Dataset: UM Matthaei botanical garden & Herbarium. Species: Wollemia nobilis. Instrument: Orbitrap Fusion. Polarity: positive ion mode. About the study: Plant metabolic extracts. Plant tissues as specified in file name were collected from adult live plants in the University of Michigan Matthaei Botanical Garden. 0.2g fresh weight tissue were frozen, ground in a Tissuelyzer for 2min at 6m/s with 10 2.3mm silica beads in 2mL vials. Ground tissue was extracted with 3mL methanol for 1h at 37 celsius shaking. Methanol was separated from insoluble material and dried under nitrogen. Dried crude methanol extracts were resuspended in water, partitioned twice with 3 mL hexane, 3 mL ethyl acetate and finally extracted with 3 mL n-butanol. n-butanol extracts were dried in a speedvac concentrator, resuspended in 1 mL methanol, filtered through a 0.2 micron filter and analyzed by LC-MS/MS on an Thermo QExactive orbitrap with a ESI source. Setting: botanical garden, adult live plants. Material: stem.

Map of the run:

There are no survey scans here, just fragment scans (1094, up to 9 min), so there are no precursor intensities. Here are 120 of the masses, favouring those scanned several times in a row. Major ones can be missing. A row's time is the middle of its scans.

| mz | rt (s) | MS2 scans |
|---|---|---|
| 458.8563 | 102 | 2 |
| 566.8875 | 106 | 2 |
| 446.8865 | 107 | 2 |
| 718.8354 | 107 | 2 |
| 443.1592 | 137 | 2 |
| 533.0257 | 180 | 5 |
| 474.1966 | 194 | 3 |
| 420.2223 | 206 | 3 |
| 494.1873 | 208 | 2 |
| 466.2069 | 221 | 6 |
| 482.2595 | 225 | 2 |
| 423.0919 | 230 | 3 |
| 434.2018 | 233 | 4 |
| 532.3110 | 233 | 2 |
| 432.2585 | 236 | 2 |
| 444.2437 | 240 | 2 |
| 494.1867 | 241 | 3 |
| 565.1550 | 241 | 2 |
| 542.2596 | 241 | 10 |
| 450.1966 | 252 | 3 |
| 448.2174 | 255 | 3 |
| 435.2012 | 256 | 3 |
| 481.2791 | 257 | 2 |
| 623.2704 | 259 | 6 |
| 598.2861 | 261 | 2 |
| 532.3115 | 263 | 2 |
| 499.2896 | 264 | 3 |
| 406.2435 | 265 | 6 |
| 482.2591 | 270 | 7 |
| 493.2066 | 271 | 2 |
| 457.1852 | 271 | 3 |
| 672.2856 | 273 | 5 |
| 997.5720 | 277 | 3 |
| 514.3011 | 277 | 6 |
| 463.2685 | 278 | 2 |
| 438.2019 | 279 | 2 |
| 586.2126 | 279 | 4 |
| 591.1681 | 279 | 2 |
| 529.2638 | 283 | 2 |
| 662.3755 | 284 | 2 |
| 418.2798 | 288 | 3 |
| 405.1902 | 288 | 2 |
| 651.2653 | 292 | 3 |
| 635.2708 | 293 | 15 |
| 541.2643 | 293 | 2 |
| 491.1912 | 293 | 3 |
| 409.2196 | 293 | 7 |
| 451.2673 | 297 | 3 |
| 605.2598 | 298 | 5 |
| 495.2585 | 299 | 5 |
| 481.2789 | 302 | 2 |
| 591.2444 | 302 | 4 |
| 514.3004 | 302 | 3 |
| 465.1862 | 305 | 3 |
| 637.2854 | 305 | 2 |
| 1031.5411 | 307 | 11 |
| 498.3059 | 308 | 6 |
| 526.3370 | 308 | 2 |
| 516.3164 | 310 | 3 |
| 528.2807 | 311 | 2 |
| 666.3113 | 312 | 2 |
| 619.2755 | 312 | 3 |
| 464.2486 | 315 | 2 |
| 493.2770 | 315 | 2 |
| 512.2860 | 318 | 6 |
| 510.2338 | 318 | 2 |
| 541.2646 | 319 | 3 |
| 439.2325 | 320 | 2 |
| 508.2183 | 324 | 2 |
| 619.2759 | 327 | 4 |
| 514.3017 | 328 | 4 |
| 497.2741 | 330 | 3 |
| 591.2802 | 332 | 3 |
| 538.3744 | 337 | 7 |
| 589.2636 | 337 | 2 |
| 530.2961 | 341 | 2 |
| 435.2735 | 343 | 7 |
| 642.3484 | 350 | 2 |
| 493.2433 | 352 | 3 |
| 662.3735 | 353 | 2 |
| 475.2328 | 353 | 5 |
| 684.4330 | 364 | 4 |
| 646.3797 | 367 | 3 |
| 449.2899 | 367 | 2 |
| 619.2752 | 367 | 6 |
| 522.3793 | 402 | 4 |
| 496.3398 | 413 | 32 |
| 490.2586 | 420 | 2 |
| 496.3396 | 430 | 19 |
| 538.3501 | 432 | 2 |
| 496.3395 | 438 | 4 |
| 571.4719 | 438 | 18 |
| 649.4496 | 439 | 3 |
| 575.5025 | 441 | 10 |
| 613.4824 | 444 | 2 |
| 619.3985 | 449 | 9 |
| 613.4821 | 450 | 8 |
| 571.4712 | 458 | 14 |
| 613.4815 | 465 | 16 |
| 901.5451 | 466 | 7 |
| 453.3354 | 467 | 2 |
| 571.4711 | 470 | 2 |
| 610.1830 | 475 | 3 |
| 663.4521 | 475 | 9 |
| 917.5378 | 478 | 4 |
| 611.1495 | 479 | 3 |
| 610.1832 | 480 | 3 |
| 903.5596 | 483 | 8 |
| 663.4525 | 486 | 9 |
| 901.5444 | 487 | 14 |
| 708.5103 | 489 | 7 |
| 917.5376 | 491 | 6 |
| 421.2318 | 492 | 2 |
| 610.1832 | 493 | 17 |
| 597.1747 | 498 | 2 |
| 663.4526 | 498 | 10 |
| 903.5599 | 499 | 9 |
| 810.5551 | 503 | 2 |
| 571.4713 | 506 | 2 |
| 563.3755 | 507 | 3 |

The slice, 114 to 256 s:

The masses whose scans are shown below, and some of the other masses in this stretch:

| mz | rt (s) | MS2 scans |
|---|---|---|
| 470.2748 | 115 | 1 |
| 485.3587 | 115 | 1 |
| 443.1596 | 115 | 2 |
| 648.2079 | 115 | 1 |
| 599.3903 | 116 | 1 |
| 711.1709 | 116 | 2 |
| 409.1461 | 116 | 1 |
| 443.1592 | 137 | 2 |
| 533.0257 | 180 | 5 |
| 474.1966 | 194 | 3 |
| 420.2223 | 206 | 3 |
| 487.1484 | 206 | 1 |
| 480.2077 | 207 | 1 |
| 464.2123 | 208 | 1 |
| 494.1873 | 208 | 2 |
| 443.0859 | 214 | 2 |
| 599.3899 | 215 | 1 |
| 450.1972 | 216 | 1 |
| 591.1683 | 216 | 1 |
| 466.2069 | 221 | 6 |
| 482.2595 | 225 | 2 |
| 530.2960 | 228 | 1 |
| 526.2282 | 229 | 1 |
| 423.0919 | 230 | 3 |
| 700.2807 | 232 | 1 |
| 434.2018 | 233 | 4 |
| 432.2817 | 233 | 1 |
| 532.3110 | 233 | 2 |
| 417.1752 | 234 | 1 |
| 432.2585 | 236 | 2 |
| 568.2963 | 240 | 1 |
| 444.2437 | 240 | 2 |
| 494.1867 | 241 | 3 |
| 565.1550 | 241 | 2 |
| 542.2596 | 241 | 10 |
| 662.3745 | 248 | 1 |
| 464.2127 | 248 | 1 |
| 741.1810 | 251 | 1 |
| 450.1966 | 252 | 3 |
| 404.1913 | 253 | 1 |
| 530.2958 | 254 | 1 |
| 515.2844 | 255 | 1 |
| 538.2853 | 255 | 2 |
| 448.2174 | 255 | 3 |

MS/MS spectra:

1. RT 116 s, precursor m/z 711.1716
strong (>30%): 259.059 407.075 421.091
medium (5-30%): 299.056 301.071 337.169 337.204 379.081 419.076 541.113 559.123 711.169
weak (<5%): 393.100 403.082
Ion formula probably C38H31O14+. (p = 0.51)

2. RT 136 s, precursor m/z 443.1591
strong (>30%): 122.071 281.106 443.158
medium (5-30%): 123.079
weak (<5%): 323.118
Ion formula probably C18H27N4O7S+. (p = 0.67).
Ranked candidates for C18H26N4O7S [M+H]+: 0.17 Cc1ncc(Cn2c(C)c(CCOC3OC(CO)C(O)C(O)C3O)sc2=O)c(N)n1 (in silico); 0.83 other

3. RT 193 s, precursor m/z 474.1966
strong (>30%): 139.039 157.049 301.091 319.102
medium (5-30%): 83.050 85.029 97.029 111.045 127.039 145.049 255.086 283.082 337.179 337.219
Likely formula C21H28O11 ([M+NH4]+, ion C21H32NO11+). (p = 0.99)

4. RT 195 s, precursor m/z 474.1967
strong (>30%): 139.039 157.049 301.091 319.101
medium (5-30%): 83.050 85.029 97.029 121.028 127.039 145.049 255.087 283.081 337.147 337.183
Likely formula C21H28O11 ([M+NH4]+, ion C21H32NO11+). (p = 0.99)

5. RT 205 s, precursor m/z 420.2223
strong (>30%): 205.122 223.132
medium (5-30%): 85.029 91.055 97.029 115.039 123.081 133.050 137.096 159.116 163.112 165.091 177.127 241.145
Likely formula C19H30O9 ([M+NH4]+, ion C19H34NO9+). (p = 0.95)

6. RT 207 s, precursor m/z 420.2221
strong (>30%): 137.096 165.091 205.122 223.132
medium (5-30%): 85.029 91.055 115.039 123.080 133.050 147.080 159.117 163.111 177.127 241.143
Likely formula C19H30O9 ([M+NH4]+, ion C19H34NO9+). (p = 0.96)

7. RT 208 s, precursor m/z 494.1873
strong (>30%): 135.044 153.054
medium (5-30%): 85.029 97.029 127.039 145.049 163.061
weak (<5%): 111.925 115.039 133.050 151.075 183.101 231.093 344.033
Level 3: related to the [M+NH4]+ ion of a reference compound, NC(=O)C(OC1OC(COC2OC(CO)C(O)C(O)C2O)C(O)C(O)C1O)c1ccccc1, with +O -HN (+0.9840 Da). That gives C20H28O13 ([M+NH4]+). The formula is firmer than the structure.

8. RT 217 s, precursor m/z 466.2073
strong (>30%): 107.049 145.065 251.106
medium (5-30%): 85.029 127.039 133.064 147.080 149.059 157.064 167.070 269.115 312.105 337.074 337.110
Likely formula C23H28O9 ([M+NH4]+, ion C23H32NO9+). (p = 0.97).
Ranked candidates for C23H28O9 [M+NH4]+: 0.11 OCC1OC(Oc2ccc(C3CC(c4ccc(O)cc4)C(O)CO3)cc2)C(O)C(O)C1O (in silico); 0.89 other

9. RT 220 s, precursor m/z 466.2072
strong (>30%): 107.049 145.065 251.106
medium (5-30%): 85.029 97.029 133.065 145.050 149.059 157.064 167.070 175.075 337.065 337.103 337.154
Likely formula C23H28O9 ([M+NH4]+, ion C23H32NO9+). (p = 0.97).
Ranked candidates for C23H28O9 [M+NH4]+: 0.11 OCC1OC(Oc2ccc(C3CC(c4ccc(O)cc4)C(O)CO3)cc2)C(O)C(O)C1O (in silico); 0.89 other

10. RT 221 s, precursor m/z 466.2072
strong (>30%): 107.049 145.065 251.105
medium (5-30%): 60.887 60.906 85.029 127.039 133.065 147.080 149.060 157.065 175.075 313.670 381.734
Likely formula C23H28O9 ([M+NH4]+, ion C23H32NO9+). (p = 0.98).
Ranked candidates for C23H28O9 [M+NH4]+: 0.11 OCC1OC(Oc2ccc(C3CC(c4ccc(O)cc4)C(O)CO3)cc2)C(O)C(O)C1O (in silico); 0.89 other

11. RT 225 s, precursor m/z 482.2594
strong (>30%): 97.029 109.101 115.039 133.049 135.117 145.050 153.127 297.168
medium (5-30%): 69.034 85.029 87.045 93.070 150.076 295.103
The ion is C21H40NO11+. (p = 0.99)

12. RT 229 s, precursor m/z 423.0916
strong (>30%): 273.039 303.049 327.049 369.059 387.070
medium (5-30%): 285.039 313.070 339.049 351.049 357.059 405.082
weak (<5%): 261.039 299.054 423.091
Mangiferin, C19H18O11, [M+H]+, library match (level 2). SMILES Oc1cc2c(=O)c3c(O)c(C4OC(CO)C(O)C(O)C4O)c(O)cc3oc2cc1O Regioisomers cannot be ruled out by MS2.

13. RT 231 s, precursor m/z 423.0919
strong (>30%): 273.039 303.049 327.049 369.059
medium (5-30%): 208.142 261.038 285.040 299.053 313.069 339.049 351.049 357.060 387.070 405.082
Neutral formula C19H18O11 ([M+H]+); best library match Mangiferin, SMILES O=c1c2cc(O)c(O)cc2oc2cc(O)c(C3OC(CO)C(O)C(O)C3O)c(O)c12.

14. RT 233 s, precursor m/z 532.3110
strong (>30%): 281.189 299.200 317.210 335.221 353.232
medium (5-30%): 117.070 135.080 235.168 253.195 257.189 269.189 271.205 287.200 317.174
Likely formula C26H42O10 ([M+NH4]+, ion C26H46NO10+). (p = 0.95)

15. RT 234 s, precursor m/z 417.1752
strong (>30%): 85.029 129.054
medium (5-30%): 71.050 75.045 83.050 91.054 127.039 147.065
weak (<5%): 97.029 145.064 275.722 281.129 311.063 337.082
Tentatively CC1OC(OC2C(OCc3ccccc3)OC(CO)C(O)C2O)C(O)C(O)C1O or a related isomer (C19H28O10, [M+H]+). (p = 0.50)

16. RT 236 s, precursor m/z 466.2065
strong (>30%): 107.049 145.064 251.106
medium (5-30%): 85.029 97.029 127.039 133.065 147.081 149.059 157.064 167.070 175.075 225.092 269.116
Likely formula C23H28O9 ([M+NH4]+, ion C23H32NO9+). (p = 0.99). Class: Lignan glycosides.
Ranked candidates for C23H28O9 [M+NH4]+: 0.11 OCC1OC(Oc2ccc(C3CC(c4ccc(O)cc4)C(O)CO3)cc2)C(O)C(O)C1O (in silico); 0.89 other

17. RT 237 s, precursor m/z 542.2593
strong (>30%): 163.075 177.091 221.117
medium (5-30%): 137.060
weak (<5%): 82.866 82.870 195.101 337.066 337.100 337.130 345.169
Likely formula C26H36O11 ([M+NH4]+, ion C26H40NO11+). (p = 0.99)

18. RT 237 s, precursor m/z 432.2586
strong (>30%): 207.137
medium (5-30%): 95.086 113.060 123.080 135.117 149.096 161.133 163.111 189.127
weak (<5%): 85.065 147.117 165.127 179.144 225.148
Likely formula C21H34O8 ([M+NH4]+, ion C21H38NO8+). (p = 0.95)

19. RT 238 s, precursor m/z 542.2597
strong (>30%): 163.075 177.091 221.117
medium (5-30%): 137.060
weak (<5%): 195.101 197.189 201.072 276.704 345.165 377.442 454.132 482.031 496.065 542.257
Likely formula C26H36O11 ([M+NH4]+, ion C26H40NO11+). (p = 0.98)

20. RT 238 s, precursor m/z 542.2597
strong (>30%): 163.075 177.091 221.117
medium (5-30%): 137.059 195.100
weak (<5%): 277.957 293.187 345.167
Likely formula C26H36O11 ([M+NH4]+, ion C26H40NO11+). (p = 0.99)

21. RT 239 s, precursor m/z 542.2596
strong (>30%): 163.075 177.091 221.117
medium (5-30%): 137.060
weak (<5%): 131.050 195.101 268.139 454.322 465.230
Likely formula C26H36O11 ([M+NH4]+, ion C26H40NO11+). (p = 0.99)

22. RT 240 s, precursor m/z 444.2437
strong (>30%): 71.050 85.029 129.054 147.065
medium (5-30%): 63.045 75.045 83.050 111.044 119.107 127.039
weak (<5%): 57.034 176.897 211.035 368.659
Likely formula C18H34O11 ([M+NH4]+, ion C18H38NO11+). (p = 0.99)

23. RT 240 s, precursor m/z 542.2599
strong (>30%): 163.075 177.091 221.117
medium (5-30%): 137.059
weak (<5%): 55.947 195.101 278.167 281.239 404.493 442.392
Likely formula C26H36O11 ([M+NH4]+, ion C26H40NO11+). (p = 0.99)

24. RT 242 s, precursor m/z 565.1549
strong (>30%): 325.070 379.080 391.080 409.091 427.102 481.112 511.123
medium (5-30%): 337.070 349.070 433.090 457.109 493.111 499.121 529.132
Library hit: Isoschaftoside; C26H28O14; [M+H]+; O=c1cc(-c2ccc(O)cc2)oc2c(C3OC(CO)C(O)C(O)C3O)c(O)c(C3OCC(O)C(O)C3O)c(O)c12. Alternative with the same formula: Schaftoside (O=c1cc(-c2ccc(O)cc2)oc2c(C3OCC(O)C(O)C3O)c(O)c(C3OC(CO)C(O)C(O)C3O)c(O)c12).

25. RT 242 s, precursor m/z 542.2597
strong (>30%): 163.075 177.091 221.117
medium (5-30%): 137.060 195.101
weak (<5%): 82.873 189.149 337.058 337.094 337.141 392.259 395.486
Likely formula C26H36O11 ([M+NH4]+, ion C26H40NO11+). (p = 0.99)

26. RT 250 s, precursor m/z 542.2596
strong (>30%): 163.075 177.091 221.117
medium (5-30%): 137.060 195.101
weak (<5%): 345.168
Likely formula C26H36O11 ([M+NH4]+, ion C26H40NO11+). (p = 0.99)

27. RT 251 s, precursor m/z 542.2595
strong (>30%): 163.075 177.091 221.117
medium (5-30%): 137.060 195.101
Likely formula C26H36O11 ([M+NH4]+, ion C26H40NO11+). (p = 0.99)

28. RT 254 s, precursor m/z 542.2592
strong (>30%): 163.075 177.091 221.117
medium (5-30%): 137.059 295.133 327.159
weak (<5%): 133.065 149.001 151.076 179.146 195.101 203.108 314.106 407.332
Likely formula C26H36O11 ([M+NH4]+, ion C26H40NO11+). (p = 0.98)

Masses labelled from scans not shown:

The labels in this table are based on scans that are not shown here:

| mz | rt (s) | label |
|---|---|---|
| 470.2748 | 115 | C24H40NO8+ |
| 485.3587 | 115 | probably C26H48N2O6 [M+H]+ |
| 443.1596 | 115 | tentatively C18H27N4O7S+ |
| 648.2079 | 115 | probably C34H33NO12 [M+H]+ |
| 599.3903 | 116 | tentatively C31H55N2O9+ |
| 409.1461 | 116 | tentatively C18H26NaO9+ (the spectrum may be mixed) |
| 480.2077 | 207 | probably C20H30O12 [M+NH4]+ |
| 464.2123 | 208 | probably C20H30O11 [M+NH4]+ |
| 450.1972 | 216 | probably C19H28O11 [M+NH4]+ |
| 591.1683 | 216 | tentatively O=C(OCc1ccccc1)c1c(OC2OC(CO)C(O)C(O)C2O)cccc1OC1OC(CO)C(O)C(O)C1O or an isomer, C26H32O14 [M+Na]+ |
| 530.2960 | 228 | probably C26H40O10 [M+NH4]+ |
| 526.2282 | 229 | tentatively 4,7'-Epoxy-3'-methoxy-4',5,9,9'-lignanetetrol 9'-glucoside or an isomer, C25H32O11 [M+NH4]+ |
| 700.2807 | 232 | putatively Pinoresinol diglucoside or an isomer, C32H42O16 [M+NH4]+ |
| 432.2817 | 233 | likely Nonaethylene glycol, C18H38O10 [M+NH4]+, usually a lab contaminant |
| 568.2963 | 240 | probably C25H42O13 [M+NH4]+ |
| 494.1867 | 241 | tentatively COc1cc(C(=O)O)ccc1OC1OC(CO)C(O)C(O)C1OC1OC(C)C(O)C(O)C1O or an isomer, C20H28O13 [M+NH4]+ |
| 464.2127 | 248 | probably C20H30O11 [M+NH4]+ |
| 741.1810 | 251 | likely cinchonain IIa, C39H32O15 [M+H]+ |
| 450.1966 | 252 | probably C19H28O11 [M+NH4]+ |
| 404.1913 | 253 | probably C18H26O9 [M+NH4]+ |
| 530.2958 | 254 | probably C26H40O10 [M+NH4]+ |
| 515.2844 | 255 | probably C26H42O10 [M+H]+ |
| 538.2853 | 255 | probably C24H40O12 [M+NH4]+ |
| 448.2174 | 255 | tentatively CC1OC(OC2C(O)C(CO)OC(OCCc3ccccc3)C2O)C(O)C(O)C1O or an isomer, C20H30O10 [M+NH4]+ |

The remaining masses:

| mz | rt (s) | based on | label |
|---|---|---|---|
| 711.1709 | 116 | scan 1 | tentatively C38H31O14+ |
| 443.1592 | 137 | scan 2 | tentatively C18H27N4O7S+ |
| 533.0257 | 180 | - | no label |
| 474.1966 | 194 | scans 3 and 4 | probably C21H28O11 [M+NH4]+ |
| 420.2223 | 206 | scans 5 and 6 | probably C19H30O9 [M+NH4]+ |
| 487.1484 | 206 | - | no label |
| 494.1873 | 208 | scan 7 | probably C20H28O13 [M+NH4]+ |
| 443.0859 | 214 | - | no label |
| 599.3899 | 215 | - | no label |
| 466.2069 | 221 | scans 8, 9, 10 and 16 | probably C23H28O9 [M+NH4]+ |
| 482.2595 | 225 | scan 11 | C21H40NO11+ |
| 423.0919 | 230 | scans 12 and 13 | putatively Mangiferin, C19H18O11 [M+H]+ |
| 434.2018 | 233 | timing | probably [M+NH4]+ of the molecule that gives 417.1752 (C19H28O10) |
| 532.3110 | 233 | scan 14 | probably C26H42O10 [M+NH4]+ |
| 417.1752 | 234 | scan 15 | tentatively CC1OC(OC2C(OCc3ccccc3)OC(CO)C(O)C2O)C(O)C(O)C1O or an isomer, C19H28O10 [M+H]+ |
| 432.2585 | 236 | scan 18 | probably C21H34O8 [M+NH4]+ |
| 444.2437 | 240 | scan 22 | probably C18H34O11 [M+NH4]+ |
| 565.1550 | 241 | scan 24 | putatively Isoschaftoside or an isomer, C26H28O14 [M+H]+ |
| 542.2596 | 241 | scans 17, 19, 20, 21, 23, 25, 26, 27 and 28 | probably C26H36O11 [M+NH4]+ |
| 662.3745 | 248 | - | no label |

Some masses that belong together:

- At 234 s, 2 masses probably come from one molecule, tentatively CC1OC(OC2C(OCc3ccccc3)OC(CO)C(O)C2O)C(O)C(O)C1O or an isomer (C19H28O10): 417.1752 [M+H]+ and 434.2018 [M+NH4]+.